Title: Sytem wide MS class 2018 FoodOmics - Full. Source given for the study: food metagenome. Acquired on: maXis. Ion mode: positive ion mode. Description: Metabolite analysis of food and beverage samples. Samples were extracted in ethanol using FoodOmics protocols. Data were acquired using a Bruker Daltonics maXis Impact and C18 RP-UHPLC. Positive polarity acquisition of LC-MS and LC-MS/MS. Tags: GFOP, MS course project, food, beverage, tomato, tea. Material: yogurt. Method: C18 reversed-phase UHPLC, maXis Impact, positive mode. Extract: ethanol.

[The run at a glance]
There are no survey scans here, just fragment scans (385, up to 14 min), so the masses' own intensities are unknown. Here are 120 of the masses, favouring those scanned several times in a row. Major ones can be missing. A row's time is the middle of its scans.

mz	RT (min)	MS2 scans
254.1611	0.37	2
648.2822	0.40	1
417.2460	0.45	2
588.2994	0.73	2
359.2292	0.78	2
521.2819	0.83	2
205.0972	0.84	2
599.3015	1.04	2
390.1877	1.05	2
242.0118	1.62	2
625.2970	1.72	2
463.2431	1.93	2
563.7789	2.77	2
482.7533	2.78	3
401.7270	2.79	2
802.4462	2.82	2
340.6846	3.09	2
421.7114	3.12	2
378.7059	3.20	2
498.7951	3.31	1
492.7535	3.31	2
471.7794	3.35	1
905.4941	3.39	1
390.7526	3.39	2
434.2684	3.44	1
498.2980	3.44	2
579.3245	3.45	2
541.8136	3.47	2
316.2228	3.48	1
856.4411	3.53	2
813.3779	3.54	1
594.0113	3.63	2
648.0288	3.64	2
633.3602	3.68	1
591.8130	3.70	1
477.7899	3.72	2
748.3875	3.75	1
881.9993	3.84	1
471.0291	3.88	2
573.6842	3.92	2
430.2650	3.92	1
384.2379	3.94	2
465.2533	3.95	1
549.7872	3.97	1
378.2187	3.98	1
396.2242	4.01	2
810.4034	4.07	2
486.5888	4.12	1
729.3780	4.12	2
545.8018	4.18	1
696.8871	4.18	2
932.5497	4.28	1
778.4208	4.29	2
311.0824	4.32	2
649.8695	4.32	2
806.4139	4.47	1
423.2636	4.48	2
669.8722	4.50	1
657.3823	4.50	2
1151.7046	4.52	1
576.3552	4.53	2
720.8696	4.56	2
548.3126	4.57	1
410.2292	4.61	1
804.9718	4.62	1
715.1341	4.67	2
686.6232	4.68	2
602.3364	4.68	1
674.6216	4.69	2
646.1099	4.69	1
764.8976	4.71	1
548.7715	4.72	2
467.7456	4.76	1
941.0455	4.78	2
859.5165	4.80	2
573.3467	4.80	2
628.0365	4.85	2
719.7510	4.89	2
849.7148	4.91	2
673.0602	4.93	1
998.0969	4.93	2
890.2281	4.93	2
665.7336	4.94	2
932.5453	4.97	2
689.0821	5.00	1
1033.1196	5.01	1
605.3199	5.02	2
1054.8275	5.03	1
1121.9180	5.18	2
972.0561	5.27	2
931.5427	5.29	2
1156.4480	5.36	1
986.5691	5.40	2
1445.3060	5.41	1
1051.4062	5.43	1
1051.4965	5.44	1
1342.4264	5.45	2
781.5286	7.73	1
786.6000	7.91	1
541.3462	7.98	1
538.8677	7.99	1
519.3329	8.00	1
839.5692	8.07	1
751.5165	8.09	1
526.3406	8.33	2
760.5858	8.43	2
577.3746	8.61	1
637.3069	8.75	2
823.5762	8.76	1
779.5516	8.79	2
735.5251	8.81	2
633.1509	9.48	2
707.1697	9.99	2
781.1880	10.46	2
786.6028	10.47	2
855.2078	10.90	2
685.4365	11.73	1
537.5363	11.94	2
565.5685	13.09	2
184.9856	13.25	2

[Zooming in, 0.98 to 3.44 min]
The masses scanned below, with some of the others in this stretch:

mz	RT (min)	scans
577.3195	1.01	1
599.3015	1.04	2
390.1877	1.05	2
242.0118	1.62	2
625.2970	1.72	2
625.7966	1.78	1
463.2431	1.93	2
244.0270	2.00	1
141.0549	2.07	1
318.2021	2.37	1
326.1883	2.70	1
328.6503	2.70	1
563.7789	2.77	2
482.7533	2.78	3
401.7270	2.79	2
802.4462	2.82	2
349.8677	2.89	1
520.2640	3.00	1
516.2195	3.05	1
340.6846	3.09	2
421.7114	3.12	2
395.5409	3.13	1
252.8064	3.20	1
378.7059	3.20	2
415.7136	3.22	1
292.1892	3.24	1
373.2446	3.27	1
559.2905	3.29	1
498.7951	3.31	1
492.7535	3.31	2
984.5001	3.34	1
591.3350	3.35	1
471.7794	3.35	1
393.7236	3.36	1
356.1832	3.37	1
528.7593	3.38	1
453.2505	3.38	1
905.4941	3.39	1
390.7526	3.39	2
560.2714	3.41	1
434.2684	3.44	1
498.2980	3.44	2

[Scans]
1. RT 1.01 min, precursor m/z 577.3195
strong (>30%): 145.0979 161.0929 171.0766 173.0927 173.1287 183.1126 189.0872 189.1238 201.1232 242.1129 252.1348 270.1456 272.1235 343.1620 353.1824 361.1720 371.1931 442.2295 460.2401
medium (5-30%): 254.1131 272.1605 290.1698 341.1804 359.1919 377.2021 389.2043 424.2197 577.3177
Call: Likely CC(NC(=O)C(NC(=O)C(CO)NC(=O)C(NC(=O)C(N)C(C)C)C(C)O)C(C)O)C(=O)NC(C(=O)O)C(C)C or a close isomer (C24H44N6O10, [M+H]+).
Peaks:
  145.0979 C6H13N2O2+
  161.0929 C6H13N2O3+
  171.0766 C7H11N2O3+
  173.0927 C7H13N2O3+
  173.1287 C8H17N2O2+
  183.1126 C9H15N2O2+
  189.1238 C8H17N2O3+
  201.1232 C9H17N2O3+
  242.1129 C10H16N3O4+
  252.1348 C12H18N3O3+
  254.1131 C11H16N3O4+
  270.1456 C12H20N3O4+
  272.1235 C11H18N3O5+
  272.1605 C12H22N3O4+
  290.1698 C12H24N3O5+
  343.1620 C14H23N4O6+
  361.1720 C14H25N4O7+
  377.2021 C15H29N4O7+
  442.2295 C19H32N5O7+
  460.2401 C19H34N5O8+
  577.3177 precursor

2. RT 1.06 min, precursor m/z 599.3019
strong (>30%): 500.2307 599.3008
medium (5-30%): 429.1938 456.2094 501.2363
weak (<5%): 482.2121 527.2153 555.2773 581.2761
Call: Appears at about the same time as scan 1, and together they fit one molecule, C24H44N6O10, as [M+H]+ there and [M+Na]+ here. Tentatively CC(NC(=O)C(NC(=O)C(CO)NC(=O)C(NC(=O)C(N)C(C)C)C(C)O)C(C)O)C(=O)NC(C(=O)O)C(C)C or a related isomer (C24H44N6O10, [M+Na]+). Likely class: Carboxylic acids and derivatives.
Candidates for C24H44N6O10 [M+Na]+, with the chance of each:
  0.13 CC(NC(=O)C(NC(=O)C(CO)NC(=O)C(NC(=O)C(N)C(C)C)C(C)O)C(C)O)C(=O)NC(C(=O)O)C(C)C
  0.87 something else
Peaks:
  500.2307 C19H35N5NaO9+ loss of C5H9NO
  599.3008 precursor

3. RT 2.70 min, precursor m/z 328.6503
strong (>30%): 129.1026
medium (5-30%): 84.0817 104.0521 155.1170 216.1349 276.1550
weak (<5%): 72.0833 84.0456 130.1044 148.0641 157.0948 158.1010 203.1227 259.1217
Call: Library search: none. No formula scored well. Fragments with one fitting formula: 84.0817 C5H10N+.

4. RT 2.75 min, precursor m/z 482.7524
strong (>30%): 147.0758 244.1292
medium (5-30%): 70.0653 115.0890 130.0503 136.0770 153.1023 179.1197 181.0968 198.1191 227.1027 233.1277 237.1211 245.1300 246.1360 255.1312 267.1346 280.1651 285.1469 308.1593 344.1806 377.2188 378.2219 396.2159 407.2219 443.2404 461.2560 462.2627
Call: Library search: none. No formula scored well. Fragments with one fitting formula: 147.0758 C5H11N2O3+, 130.0503 C5H8NO3+, 70.0653 C4H8N+.

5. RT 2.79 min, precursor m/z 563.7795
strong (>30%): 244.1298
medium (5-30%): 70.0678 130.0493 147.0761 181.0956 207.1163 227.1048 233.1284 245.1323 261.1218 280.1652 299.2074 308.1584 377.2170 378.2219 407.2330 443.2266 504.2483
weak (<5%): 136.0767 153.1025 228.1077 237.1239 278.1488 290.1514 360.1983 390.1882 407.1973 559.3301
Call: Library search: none. No formula scored well. Fragments with one fitting formula: 147.0761 C5H11N2O3+, 130.0493 C5H8NO3+.

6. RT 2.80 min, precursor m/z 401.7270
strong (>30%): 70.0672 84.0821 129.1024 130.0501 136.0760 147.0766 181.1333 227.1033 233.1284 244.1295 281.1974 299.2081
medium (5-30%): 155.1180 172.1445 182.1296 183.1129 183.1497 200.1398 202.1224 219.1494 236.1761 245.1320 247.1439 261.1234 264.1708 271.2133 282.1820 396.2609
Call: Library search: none. No formula scored well. Fragments with one fitting formula: 130.0501 C5H8NO3+, 129.1024 C6H13N2O+.

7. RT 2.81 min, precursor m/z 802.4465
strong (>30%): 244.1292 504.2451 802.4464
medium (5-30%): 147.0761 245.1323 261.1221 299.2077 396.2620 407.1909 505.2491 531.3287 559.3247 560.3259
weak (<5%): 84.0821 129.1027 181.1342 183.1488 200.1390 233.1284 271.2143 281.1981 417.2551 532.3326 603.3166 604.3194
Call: Tentatively CC(NC(=O)C(N)CCCCN)C(=O)NC(C(=O)N1CCCC1C(=O)NC(Cc1ccc(O)cc1)C(=O)N1CCCC1C(=O)NC(CCC(N)=O)C(=O)O)C(C)C or a related isomer (C38H59N9O10, [M+H]+). Likely class: Carboxylic acids and derivatives.
Peaks:
  147.0761 C5H11N2O3+
  181.1342 C10H17N2O+
  281.1981 C14H25N4O2+
  299.2077 C14H27N4O3+
  504.2451 C24H34N5O7+
  802.4464 precursor

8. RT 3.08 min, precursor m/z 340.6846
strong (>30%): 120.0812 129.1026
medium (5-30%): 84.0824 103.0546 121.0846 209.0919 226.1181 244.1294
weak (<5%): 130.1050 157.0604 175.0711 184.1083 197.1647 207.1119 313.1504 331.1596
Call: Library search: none. No formula scored well. Fragments with one fitting formula: 129.1026 C6H13N2O+, 120.0812 C8H10N+, 103.0546 C8H7+. Possible markers: 120.0812 (phenylalanine immonium).

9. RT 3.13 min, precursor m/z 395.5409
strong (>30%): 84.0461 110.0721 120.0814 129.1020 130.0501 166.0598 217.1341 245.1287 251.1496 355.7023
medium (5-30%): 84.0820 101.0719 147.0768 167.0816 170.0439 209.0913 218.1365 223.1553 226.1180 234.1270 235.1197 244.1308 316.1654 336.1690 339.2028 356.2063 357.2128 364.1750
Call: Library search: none. No formula scored well. Fragments with one fitting formula: 130.0501 C5H8NO3+, 120.0814 C8H10N+, 101.0719 C4H9N2O+. Possible markers: 120.0814 (phenylalanine immonium).

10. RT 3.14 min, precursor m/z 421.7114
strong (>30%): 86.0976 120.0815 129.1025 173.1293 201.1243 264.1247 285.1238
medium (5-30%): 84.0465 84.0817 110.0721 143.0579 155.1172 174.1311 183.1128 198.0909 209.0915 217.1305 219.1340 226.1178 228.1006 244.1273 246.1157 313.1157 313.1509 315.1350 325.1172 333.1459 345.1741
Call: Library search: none. No formula scored well. Fragments with one fitting formula: 129.1025 C6H13N2O+, 120.0815 C8H10N+, 84.0817 C5H10N+. Possible markers: 120.0815 (phenylalanine immonium), 84.0817 (lysine or pipecolate immonium).

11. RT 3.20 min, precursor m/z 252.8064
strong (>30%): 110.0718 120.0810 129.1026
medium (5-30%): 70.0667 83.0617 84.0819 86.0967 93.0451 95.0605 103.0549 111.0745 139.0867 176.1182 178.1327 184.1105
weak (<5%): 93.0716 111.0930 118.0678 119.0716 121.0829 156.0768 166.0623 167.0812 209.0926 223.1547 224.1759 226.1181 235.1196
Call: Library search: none. No formula scored well.

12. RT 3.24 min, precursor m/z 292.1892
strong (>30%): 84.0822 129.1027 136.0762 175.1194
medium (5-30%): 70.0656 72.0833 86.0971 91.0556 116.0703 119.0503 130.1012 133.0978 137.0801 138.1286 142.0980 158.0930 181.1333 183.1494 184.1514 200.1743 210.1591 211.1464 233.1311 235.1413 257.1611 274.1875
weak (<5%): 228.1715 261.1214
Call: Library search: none. No formula scored well. Fragments with one fitting formula: 138.1286 C9H16N+, 129.1027 C6H13N2O+, 116.0703 C5H10NO2+, 86.0971 C5H12N+, 70.0656 C4H8N+. Possible markers: 70.0656 (proline immonium).

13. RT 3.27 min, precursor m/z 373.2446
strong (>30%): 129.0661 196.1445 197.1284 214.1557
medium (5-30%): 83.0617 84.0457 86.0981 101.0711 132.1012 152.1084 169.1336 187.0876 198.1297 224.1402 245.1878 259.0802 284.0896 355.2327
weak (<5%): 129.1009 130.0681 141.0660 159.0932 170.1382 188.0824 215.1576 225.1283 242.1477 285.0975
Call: Ion C17H33N4O5+, likely [M+H]+ of C17H32N4O5; structure open.
Candidates for C17H32N4O5 [M+H]+, with the chance of each:
  0.13 Gln-Ile-Leu, CCC(C)C(NC(=O)C(N)CCC(N)=O)C(=O)NC(CC(C)C)C(=O)O
  0.12 Gln-Leu-Leu, CC(C)CC(NC(=O)C(CC(C)C)NC(=O)C(N)CCC(N)=O)C(=O)O
  0.08 Gln-Leu-Ile, CCC(C)C(NC(=O)C(CC(C)C)NC(=O)C(N)CCC(N)=O)C(=O)O
  0.06 Gln-Ile-Ile, CCC(C)C(NC(=O)C(NC(=O)C(N)CCC(N)=O)C(C)CC)C(=O)O
  0.61 something else
Peaks:
  101.0711 C4H9N2O+
  129.0661 C5H9N2O2+
  132.1012 C6H14NO2+
  141.0660 C6H9N2O2+
  169.1336 C9H17N2O+
  187.0876 C11H11N2O+
  188.0824 C10H10N3O+
  196.1445 C10H18N3O+
  197.1284 C10H17N2O2+
  214.1557 C10H20N3O2+
  224.1402 C11H18N3O2+
  355.2327 C17H31N4O4+ loss of H2O

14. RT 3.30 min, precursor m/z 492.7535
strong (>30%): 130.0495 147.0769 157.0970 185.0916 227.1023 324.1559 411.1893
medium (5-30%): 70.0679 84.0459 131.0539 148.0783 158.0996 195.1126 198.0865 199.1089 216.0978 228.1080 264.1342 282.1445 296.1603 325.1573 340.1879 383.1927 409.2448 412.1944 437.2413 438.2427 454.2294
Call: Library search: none. No formula scored well. Fragments with one fitting formula: 130.0495 C5H8NO3+.

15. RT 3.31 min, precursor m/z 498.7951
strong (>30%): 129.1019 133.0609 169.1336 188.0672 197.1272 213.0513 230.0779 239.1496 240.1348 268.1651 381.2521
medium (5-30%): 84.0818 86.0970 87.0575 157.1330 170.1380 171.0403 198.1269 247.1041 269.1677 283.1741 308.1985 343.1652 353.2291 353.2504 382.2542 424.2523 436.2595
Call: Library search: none. No formula scored well. Fragments with one fitting formula: 86.0970 C5H12N+. Possible markers: 86.0970 (leucine or isoleucine immonium).

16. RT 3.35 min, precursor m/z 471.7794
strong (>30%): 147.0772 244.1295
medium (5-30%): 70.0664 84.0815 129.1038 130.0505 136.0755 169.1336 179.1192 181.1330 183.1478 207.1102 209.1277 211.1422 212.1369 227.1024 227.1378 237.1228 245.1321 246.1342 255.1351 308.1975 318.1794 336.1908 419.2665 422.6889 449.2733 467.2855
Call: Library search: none. No formula scored well. Fragments with one fitting formula: 130.0505 C5H8NO3+, 84.0815 C5H10N+.

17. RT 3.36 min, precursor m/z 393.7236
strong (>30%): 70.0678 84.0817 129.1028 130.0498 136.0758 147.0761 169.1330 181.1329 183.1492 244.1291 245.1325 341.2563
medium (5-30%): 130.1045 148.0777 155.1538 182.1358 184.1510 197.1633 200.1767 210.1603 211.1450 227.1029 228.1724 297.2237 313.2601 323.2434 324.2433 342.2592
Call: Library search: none. No formula scored well. Fragments with one fitting formula: 155.1538 C9H19N2+, 147.0761 C5H11N2O3+, 130.0498 C5H8NO3+, 129.1028 C6H13N2O+, 84.0817 C5H10N+. Possible markers: 84.0817 (lysine or pipecolate immonium).

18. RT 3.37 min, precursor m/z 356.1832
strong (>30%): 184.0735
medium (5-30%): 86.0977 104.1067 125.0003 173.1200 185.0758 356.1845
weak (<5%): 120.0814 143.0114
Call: Probably LPC 6:0, C14H30NO7P, as [M+H]+.
Peaks:
  104.1067 C5H14NO+
  120.0814 C8H10N+
  125.0003 C2H6O4P+
  173.1200 C12H15N+•
  184.0735 C5H15NO4P+
  356.1845 precursor

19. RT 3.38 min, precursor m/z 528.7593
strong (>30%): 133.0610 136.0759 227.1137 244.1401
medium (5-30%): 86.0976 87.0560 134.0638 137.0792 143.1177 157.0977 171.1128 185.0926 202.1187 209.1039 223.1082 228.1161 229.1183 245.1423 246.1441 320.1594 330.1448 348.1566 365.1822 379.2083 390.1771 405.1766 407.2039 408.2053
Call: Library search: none. No formula scored well. Fragments with one fitting formula: 87.0560 C3H7N2O+.

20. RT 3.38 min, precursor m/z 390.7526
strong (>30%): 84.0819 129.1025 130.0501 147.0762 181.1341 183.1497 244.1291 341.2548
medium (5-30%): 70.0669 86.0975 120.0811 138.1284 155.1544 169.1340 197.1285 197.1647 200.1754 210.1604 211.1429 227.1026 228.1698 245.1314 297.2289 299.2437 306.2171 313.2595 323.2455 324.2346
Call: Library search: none. No formula scored well. Fragments with one fitting formula: 169.1340 C9H17N2O+, 155.1544 C9H19N2+, 147.0762 C5H11N2O3+, 138.1284 C9H16N+, 130.0501 C5H8NO3+, 129.1025 C6H13N2O+, 120.0811 C8H10N+.

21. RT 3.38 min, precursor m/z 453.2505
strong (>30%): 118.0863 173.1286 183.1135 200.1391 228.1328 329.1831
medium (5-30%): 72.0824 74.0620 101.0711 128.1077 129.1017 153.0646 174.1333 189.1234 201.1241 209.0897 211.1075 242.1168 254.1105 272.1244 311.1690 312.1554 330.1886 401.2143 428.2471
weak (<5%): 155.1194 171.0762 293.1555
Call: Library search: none. No formula scored well. Fragments with one fitting formula: 128.1077 C7H14NO+, 118.0863 C5H12NO2+, 101.0711 C4H9N2O+.

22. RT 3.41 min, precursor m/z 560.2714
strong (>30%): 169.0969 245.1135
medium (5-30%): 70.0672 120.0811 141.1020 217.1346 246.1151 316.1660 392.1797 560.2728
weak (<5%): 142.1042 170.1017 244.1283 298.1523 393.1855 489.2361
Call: Likely CC(N)C(=O)N1CCCC1C(=O)NC(Cc1ccccc1)C(=O)N1CCCC1C(=O)NC(CCC(=O)O)C(=O)O or a close isomer (C27H37N5O8, [M+H]+).
Peaks:
  120.0811 C8H10N+
  141.1020 C7H13N2O+
  169.0969 C8H13N2O2+
  217.1346 C13H17N2O+
  245.1135 C10H17N2O5+
  316.1660 C17H22N3O3+
  560.2728 precursor

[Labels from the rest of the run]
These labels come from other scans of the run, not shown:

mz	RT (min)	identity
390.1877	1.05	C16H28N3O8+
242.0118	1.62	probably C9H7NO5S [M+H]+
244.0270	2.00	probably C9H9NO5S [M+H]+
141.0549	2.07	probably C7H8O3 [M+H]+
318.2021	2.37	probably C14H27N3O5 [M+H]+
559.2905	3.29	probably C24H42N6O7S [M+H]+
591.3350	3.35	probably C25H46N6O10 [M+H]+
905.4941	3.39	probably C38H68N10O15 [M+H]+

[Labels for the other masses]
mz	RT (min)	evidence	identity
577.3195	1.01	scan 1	likely CC(NC(=O)C(NC(=O)C(CO)NC(=O)C(NC(=O)C(N)C(C)C)C(C)O)C(C)O)C(=O)NC(C(=O)O)C(C)C or an isomer, C24H44N6O10 [M+H]+
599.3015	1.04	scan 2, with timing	probably [M+Na]+ of the molecule that gives 577.3195 (C24H44N6O10)
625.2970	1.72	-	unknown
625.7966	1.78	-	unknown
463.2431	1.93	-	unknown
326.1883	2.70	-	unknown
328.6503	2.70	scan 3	unknown
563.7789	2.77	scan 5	unknown
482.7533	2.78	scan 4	unknown
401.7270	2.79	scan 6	unknown
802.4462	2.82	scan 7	tentatively CC(NC(=O)C(N)CCCCN)C(=O)NC(C(=O)N1CCCC1C(=O)NC(Cc1ccc(O)cc1)C(=O)N1CCCC1C(=O)NC(CCC(N)=O)C(=O)O)C(C)C or an isomer, C38H59N9O10 [M+H]+
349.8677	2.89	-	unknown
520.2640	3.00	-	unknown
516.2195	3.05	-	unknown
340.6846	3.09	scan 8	unknown
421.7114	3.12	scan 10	unknown
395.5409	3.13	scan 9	unknown
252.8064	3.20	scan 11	unknown
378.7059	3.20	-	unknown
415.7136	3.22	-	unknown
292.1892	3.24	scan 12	unknown
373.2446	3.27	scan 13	probably C17H32N4O5 [M+H]+
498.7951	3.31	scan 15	unknown
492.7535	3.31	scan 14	unknown
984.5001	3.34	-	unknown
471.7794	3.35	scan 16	unknown
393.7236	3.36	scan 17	unknown
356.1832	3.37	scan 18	likely LPC 6:0, C14H30NO7P [M+H]+
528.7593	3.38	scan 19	unknown
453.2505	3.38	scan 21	unknown
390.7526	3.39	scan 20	unknown
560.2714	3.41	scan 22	likely CC(N)C(=O)N1CCCC1C(=O)NC(Cc1ccccc1)C(=O)N1CCCC1C(=O)NC(CCC(=O)O)C(=O)O or an isomer, C27H37N5O8 [M+H]+
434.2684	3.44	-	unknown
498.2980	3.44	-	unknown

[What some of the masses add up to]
- At 1.01 min, 2 masses probably come from one molecule, likely CC(NC(=O)C(NC(=O)C(CO)NC(=O)C(NC(=O)C(N)C(C)C)C(C)O)C(C)O)C(=O)NC(C(=O)O)C(C)C or an isomer (C24H44N6O10): 577.3195 [M+H]+ and 599.3015 [M+Na]+.